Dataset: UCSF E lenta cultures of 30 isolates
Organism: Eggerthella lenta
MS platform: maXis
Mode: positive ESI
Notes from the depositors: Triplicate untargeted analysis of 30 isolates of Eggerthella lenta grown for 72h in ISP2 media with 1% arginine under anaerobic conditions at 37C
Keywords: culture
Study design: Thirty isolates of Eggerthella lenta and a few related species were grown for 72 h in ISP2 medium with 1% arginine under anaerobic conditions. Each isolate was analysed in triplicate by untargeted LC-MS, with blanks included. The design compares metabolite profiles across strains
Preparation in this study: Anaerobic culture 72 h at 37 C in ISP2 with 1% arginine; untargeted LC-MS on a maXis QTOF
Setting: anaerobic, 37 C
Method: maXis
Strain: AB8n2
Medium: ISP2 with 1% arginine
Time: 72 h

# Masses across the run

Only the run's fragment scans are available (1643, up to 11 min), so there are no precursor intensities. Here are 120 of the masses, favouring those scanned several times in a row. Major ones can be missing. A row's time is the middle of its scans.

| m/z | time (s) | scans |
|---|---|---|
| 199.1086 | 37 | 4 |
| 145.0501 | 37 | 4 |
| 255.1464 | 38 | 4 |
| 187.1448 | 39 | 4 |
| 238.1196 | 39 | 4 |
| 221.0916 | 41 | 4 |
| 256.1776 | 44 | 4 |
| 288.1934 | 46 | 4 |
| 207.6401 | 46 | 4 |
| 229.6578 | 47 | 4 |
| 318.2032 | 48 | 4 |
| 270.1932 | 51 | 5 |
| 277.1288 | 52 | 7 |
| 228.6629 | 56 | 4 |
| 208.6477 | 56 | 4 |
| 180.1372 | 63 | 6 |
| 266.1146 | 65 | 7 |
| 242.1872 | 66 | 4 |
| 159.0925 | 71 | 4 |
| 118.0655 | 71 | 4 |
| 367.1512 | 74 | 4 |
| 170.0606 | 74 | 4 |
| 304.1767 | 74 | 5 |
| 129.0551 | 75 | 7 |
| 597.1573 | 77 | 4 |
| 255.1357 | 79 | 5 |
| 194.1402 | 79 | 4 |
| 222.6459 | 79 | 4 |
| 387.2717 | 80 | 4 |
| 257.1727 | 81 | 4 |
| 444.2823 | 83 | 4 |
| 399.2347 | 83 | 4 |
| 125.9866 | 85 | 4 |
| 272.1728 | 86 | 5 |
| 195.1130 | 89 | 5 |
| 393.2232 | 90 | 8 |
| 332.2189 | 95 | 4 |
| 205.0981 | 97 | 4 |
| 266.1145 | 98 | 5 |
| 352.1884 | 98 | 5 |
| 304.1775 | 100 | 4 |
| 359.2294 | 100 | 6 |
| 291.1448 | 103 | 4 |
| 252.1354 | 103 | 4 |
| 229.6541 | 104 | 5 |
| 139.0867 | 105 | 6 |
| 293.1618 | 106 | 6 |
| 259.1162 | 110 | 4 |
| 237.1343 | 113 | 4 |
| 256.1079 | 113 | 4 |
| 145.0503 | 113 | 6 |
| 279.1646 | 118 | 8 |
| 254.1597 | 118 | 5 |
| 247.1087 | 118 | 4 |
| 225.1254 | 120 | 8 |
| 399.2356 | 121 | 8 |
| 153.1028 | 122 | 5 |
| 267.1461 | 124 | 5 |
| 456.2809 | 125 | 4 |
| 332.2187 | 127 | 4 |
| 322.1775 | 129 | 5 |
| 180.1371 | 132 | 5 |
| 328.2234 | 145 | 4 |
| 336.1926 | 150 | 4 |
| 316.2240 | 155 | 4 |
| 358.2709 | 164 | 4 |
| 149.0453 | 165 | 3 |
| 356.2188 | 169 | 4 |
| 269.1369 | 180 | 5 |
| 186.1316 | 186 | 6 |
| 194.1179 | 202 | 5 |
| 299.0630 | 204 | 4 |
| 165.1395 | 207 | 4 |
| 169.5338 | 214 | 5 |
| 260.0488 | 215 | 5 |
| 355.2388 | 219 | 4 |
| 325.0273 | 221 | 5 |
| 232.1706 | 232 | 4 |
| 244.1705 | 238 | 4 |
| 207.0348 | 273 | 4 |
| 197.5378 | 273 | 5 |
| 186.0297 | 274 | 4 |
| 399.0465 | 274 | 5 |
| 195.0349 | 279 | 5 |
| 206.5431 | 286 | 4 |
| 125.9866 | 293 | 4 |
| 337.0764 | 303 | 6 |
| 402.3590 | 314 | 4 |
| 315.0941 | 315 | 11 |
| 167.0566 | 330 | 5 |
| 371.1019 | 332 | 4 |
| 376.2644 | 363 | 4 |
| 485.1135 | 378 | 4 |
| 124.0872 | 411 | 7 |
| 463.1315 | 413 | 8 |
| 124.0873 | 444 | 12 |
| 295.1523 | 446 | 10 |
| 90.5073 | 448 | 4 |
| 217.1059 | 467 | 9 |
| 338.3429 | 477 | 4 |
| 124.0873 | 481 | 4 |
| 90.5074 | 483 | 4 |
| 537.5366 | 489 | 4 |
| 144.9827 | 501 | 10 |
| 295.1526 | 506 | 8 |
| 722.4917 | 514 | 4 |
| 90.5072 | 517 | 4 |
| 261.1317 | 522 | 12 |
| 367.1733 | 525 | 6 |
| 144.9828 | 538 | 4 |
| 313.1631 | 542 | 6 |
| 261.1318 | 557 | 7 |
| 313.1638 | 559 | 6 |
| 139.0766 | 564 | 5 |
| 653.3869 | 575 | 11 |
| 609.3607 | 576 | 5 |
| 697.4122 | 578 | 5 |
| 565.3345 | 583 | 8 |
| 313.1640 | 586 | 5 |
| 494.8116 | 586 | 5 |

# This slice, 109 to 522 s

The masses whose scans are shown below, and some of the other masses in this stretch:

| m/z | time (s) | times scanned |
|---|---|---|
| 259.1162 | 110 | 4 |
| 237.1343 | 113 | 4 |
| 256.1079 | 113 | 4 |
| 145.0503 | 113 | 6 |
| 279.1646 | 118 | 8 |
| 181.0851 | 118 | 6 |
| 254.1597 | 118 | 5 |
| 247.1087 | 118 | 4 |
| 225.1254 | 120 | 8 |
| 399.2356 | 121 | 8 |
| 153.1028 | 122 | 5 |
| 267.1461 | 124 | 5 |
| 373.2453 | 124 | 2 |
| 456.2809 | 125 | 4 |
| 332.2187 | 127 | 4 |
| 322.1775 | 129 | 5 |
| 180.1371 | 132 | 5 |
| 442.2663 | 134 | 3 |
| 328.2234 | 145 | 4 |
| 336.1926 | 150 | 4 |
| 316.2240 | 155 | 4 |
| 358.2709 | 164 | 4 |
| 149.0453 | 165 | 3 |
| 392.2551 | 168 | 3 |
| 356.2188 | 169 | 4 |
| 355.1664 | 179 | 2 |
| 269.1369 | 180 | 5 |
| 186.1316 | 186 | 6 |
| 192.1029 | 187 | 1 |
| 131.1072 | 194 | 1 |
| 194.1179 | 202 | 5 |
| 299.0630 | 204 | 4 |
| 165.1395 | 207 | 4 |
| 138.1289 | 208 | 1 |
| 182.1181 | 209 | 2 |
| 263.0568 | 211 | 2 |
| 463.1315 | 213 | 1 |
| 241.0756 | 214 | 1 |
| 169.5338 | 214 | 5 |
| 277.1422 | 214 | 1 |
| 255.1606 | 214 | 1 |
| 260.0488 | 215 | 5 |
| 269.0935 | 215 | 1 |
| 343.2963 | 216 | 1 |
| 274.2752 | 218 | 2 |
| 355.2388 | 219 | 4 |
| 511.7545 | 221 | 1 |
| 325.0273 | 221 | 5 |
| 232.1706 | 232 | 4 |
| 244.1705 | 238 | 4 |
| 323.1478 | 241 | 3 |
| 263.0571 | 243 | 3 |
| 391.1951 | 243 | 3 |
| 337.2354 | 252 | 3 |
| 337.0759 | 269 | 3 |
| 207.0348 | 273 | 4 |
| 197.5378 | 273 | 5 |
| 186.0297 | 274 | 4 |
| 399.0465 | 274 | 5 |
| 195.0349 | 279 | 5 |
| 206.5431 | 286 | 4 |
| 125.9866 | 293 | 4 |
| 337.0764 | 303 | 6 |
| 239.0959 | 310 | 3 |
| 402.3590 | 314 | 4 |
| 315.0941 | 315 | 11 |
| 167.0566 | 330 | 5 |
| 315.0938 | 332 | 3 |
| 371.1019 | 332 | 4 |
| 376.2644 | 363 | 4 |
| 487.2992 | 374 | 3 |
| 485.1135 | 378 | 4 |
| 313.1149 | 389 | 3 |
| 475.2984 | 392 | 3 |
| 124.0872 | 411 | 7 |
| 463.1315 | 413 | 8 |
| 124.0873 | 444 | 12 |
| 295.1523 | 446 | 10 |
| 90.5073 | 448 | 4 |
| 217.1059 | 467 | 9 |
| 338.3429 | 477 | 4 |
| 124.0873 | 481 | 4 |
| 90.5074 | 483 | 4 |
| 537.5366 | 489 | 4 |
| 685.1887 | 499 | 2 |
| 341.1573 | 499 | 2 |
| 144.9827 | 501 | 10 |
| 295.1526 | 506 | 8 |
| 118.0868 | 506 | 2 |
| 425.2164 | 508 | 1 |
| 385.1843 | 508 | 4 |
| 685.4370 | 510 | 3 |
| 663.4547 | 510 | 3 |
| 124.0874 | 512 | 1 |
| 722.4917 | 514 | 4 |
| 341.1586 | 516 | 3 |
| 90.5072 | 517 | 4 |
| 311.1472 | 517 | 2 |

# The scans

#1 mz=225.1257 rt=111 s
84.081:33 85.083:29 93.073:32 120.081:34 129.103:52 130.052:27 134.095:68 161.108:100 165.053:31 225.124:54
Low-mass fragments fit 129.103 C6H13N2O+, 84.081 C5H10N+. Possible markers: 84.081 (lysine or pipecolate immonium).

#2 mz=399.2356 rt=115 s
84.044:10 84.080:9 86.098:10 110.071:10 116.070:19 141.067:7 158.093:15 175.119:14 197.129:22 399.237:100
Tentatively Pyroglutamylisoleucylarginine, CCC(C)C(NC(=O)C1CCC(=O)N1)C(=O)NC(CCCN=C(N)N)C(=O)O or a related isomer (C17H30N6O5, [M+H]+). Estimated probability 0.58.
Candidates for C17H30N6O5 [M+H]+, with the chance of each:
  Pyroglutamylisoleucylarginine, CCC(C)C(NC(=O)C1CCC(=O)N1)C(=O)NC(CCCN=C(N)N)C(=O)O, p=0.14
  CC(C)CC(NC(=O)C1CCC(=O)N1)C(=O)NC(CCCN=C(N)N)C(=O)O, p=0.12
  not listed, p=0.74
Peak formulas, by exact mass:
  84.044: C4H6NO+
  84.080: C5H10N+
  110.071: C5H8N3+
  116.070: C5H10NO2+
  158.093: C6H12N3O2+
  175.119: C6H15N4O2+
  197.129: C10H17N2O2+
  399.237: precursor

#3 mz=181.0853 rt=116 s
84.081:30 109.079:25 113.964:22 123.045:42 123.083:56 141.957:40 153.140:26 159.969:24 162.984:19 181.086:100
Low-mass fragments fit 123.045 C7H7O2+.

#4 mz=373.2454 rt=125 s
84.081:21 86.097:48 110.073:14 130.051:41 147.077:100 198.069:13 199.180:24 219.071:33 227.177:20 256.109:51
C17H33N4O5+; most likely C17H32N4O5 as [M+H]+. No structure assigned. Estimated probability 0.96.
Peak formulas, by exact mass:
  84.081: C5H10N+
  86.097: C5H12N+
  130.051: C5H8NO3+
  147.077: C5H11N2O3+
  198.069: C13H10O2+•
  199.180: C11H23N2O+

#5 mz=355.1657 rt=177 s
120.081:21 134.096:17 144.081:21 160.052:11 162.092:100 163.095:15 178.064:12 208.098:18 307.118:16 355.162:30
C20H23N2O4+; most likely C20H22N2O4 as [M+H]+. No structure assigned. Estimated probability 0.91. Class: Carboxylic acids and derivatives.
Peak formulas, by exact mass:
  120.081: C8H10N+
  134.096: C9H12N+
  144.081: C10H10N+
  160.052: C10H8O2+•
  162.092: C10H12NO+
  208.098: C11H14NO3+
  355.162: precursor

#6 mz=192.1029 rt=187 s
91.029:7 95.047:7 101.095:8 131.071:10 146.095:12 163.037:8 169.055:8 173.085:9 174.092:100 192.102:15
Composition C11H14NO2+; not identified further. Estimated probability 0.99.
Peak formulas, by exact mass:
  174.092: C11H12NO+
  192.102: precursor

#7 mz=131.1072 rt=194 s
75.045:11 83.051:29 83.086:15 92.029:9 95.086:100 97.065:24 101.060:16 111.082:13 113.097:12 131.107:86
C7H15O2+; most likely C7H14O2 as [M+H]+. No structure assigned. Estimated probability 0.97.
Candidates for C7H14O2 [M+H]+, with the chance of each:
  CCC(C)CCC(=O)O, p=0.05
  5-methylhexanoic acid, CC(C)CCCC(=O)O, p=0.04
  Heptanoate, CCCCCCC(=O)O, p=0.04
  not listed, p=0.87
Peak formulas, by exact mass:
  75.045: C3H7O2+
  83.086: C6H11+
  95.086: C7H11+
  97.065: C6H9O+
  101.060: C5H9O2+
  131.107: precursor

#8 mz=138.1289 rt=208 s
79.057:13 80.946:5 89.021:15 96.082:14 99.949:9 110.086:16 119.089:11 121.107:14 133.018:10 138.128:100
Best ion formula, uncertain: C9H16N+. A better scan would help confirm this.

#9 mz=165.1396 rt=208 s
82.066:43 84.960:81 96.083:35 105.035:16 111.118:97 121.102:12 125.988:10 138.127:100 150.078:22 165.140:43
C10H17N2+; most likely C10H16N2 as [M+H]+. No structure assigned. A better scan would help confirm this. Estimated probability 0.89.
Peak formulas, by exact mass:
  111.118: C8H15+
  121.102: C9H13+
  138.127: C9H16N+
  165.140: precursor

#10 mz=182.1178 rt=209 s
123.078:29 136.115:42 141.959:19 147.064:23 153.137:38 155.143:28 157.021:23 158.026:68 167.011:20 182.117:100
Best ion formula, uncertain: C10H16NO2+. Much of the strong signal is not assigned to this ion.

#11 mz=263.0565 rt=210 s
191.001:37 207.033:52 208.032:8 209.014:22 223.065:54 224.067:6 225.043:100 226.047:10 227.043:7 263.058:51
Likely siloxane background ion. Estimated probability 0.95.

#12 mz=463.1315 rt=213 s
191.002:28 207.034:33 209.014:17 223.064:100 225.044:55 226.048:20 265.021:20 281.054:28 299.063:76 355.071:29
No annotation.

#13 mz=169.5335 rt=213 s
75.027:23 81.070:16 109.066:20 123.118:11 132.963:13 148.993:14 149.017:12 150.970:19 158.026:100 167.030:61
Unknown.

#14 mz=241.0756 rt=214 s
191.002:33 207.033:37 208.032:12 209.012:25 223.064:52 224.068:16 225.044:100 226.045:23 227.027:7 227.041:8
Likely siloxane background ion. Estimated probability 0.95.

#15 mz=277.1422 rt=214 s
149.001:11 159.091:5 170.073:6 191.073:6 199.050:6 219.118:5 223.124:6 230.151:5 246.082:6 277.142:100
Best ion formula, uncertain: C14H22NaO4+. Another ion of the same compound would help confirm this.

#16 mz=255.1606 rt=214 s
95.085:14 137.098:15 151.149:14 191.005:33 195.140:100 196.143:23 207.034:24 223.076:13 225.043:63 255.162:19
Best ion formula, uncertain: C14H23O4+. A better scan would help confirm this. Much of the strong signal is not assigned to this ion.

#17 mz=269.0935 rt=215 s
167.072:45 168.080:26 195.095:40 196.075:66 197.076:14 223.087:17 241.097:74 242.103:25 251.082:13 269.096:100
Mass differences fit CH2O2 to 223.087.

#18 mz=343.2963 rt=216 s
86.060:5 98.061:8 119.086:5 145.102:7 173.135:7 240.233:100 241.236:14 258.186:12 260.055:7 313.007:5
Composition C19H39N2O3+; not identified further. Estimated probability 0.96. Class: Carboxylic acids and derivatives. A better scan would help confirm this.
Peak formulas, by exact mass:
  86.060: C4H8NO+
  98.061: C5H8NO+
  119.086: C9H11+
  145.102: C11H13+
  240.233: C15H30NO+

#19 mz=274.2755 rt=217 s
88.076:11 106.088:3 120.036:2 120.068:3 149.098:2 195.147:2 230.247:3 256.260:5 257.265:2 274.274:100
Best ion formula, uncertain: C16H36NO2+.

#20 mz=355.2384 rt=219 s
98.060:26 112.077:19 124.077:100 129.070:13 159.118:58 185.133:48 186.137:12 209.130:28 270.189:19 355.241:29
Best ion formula, uncertain: C22H31N2O2+. Estimated probability 0.77.
Peak formulas, by exact mass:
  98.060: C5H8NO+
  124.077: C7H10NO+
  129.070: C10H9+
  159.118: C12H15+
  185.133: C14H17+
  209.130: C11H17N2O2+
  355.241: precursor

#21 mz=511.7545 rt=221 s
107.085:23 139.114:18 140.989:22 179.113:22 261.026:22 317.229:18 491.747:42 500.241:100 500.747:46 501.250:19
Mass differences fit HF to 491.747. Low-mass fragments fit 107.085 C8H11+.

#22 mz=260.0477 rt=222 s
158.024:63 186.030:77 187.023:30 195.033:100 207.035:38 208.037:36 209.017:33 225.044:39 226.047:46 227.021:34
Unknown.

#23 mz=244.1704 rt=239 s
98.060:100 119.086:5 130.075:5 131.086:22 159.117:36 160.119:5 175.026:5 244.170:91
Composition C16H22NO+; not identified further. Estimated probability 0.97.
Peak formulas, by exact mass:
  98.060: C5H8NO+
  119.086: C9H11+
  131.086: C10H11+
  159.117: C12H15+
  244.170: precursor

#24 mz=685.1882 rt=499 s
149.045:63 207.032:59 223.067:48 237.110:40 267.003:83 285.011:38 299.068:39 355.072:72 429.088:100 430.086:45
Likely siloxane background ion. A better scan would help confirm this. Estimated probability 0.93.

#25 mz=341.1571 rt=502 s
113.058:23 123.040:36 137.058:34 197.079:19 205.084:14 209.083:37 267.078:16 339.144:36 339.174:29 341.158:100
No confident match or formula.

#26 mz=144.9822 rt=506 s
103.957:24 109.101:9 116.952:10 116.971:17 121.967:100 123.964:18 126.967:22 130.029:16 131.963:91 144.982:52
Likely inorganic or metal-containing ion. Estimated probability 0.80.

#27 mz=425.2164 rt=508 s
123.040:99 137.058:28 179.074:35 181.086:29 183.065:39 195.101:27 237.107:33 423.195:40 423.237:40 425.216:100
Best ion formula, uncertain: C20H34NaO8+. This spectrum alone may not be enough to confirm it.

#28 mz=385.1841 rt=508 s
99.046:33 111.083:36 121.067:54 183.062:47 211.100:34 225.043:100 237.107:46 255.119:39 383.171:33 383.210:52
Best ion formula, uncertain: C19H29O8+. A better scan would help confirm this. Much of the strong signal is not assigned to this ion.

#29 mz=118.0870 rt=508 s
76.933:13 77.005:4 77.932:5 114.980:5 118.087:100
Best ion formula, uncertain: C5H12NO2+.

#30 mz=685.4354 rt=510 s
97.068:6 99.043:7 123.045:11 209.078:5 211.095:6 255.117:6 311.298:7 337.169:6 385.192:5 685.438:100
Composition C42H63NaO4P+; not identified further. Another ion of the same compound would help confirm this.

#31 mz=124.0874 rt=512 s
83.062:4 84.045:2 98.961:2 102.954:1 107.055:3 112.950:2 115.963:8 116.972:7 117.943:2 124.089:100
Composition C6H10N3+; not identified further. A better scan would help confirm this.

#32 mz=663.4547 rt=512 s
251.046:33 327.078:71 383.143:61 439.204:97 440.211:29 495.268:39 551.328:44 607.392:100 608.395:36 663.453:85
Formula C42H63O4P, ion [M+H]+. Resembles Tris(2,4-di-tert-butylphenyl)phosphate (CC(C)(C)c1ccc(OP(=O)(Oc2ccc(C(C)(C)C)cc2C(C)(C)C)Oc2ccc(C(C)(C)C)cc2C(C)(C)C)c(C(C)(C)C)c1) but not peak for peak; possibly an isomer.
Peak formulas, by exact mass:
  327.078: C18H16O4P+
  383.143: C22H24O4P+
  439.204: C26H32O4P+
  440.211: C26H33O4P+•
  495.268: C30H40O4P+
  551.328: C34H48O4P+
  607.392: C38H56O4P+
  663.453: precursor

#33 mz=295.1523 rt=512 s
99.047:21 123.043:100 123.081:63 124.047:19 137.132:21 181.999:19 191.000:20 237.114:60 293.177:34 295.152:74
Low-mass fragments fit 123.081 C8H11O+.

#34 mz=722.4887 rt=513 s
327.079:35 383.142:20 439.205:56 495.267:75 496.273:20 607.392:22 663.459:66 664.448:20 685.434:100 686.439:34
Best ion formula, uncertain: C44H69NO5P+. Estimated probability 0.58.
Peak formulas, by exact mass:
  439.205: C26H32O4P+
  495.267: C30H40O4P+
  607.392: C38H56O4P+
  663.459: C42H64O4P+
  664.448: C41H63NO4P+

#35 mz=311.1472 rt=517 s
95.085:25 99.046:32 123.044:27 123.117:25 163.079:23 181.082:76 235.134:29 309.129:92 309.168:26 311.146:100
Best ion formula, uncertain: C14H24NaO6+. A better scan would help confirm this.

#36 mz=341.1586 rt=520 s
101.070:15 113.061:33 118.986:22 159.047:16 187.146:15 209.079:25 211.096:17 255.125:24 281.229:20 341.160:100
Best ion formula, uncertain: C15H26NaO7+. This spectrum alone may not be enough to confirm it.

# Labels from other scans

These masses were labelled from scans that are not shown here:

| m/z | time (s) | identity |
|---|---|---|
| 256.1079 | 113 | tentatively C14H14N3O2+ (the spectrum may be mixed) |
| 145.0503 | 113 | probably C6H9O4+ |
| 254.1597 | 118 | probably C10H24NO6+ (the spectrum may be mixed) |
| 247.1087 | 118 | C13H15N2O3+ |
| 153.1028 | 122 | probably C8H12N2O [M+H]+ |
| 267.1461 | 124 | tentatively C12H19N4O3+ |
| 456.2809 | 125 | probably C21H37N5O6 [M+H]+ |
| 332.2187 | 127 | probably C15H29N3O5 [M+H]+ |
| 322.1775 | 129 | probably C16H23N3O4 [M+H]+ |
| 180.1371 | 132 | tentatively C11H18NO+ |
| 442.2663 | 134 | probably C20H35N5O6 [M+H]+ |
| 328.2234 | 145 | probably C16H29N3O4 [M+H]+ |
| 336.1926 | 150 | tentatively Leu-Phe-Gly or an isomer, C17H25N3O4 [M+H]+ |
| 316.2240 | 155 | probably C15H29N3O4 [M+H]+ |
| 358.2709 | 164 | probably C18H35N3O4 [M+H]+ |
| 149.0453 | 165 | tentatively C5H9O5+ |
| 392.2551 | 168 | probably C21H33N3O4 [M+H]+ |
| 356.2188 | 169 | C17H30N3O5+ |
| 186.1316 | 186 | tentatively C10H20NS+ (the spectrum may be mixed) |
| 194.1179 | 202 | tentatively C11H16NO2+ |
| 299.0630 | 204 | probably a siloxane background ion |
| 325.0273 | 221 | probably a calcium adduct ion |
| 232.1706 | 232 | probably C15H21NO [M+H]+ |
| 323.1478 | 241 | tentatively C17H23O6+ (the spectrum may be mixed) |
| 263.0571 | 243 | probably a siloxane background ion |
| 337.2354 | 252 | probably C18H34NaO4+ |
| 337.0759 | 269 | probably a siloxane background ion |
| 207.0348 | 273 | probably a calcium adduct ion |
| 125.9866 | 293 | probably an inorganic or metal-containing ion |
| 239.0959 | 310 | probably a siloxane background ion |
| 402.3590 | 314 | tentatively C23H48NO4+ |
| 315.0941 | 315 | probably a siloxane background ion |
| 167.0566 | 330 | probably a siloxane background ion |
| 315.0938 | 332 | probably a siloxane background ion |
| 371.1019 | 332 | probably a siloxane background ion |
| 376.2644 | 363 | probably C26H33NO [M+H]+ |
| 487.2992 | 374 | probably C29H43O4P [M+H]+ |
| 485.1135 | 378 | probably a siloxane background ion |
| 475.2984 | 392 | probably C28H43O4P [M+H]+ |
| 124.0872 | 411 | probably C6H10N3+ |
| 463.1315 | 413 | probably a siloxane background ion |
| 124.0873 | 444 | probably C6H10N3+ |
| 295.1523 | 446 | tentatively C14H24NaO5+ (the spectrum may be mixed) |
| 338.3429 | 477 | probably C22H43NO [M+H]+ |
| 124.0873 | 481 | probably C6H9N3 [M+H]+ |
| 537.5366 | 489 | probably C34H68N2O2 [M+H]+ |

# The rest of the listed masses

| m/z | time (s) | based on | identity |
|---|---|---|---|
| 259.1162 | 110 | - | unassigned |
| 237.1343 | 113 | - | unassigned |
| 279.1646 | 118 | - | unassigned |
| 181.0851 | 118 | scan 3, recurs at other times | unassigned (perhaps background, or a peak's tail) |
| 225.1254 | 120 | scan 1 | unassigned |
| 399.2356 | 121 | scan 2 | tentatively Pyroglutamylisoleucylarginine or an isomer, C17H30N6O5 [M+H]+ |
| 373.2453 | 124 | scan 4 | probably C17H32N4O5 [M+H]+ |
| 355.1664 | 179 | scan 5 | probably C20H22N2O4 [M+H]+ |
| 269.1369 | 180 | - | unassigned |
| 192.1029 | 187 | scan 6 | C11H14NO2+ |
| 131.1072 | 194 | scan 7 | probably C7H14O2 [M+H]+ |
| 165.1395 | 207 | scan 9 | probably C10H16N2 [M+H]+ |
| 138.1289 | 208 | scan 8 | tentatively C9H16N+ |
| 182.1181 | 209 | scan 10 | tentatively C10H16NO2+ (the spectrum may be mixed) |
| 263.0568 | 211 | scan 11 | probably a siloxane background ion |
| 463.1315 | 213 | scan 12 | unassigned |
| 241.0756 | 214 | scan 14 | probably a siloxane background ion |
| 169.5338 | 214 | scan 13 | unassigned |
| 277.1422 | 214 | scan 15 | tentatively C14H22NaO4+ |
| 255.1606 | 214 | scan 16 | tentatively C14H23O4+ (the spectrum may be mixed) |
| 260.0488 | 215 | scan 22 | unassigned |
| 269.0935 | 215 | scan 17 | unassigned |
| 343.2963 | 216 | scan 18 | probably C19H39N2O3+ |
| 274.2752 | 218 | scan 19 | tentatively C16H36NO2+ |
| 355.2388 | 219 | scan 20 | tentatively C22H31N2O2+ |
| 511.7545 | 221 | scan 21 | unassigned |
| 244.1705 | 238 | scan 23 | C16H22NO+ |
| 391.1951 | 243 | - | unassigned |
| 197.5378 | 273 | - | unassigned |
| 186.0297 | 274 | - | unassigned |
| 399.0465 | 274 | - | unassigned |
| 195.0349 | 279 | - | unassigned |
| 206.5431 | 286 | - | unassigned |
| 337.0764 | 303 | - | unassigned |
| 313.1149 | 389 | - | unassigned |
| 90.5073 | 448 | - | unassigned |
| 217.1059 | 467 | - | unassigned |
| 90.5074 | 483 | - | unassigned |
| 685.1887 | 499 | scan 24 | probably a siloxane background ion |
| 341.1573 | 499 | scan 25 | unassigned |
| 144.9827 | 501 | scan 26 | probably an inorganic or metal-containing ion |
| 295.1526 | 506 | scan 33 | unassigned |
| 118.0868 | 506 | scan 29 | tentatively C5H12NO2+ |
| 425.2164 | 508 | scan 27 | tentatively C20H34NaO8+ |
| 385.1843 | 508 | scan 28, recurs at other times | tentatively C19H29O8+ (the spectrum may be mixed) (perhaps background, or a peak's tail) |
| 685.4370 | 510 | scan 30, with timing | probably [M+Na]+ of the molecule that gives 663.4547 (tentatively Tris(2,4-di-tert-butylphenyl)phosphate or an isomer), usually a lab contaminant |
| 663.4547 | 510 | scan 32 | tentatively Tris(2,4-di-tert-butylphenyl)phosphate or an isomer, C42H63O4P [M+H]+, usually a lab contaminant |
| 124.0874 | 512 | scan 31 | probably C6H10N3+ |
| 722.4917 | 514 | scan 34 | tentatively C44H69NO5P+ |
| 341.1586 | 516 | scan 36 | tentatively C15H26NaO7+ |
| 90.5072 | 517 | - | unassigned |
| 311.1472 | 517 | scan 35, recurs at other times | tentatively C14H24NaO6+ (perhaps background, or a peak's tail) |

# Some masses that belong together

- At 510 s, 2 masses probably come from one molecule, tentatively Tris(2,4-di-tert-butylphenyl)phosphate or an isomer (C42H63O4P), usually a lab contaminant: 663.4547 [M+H]+ and 685.4370 [M+Na]+.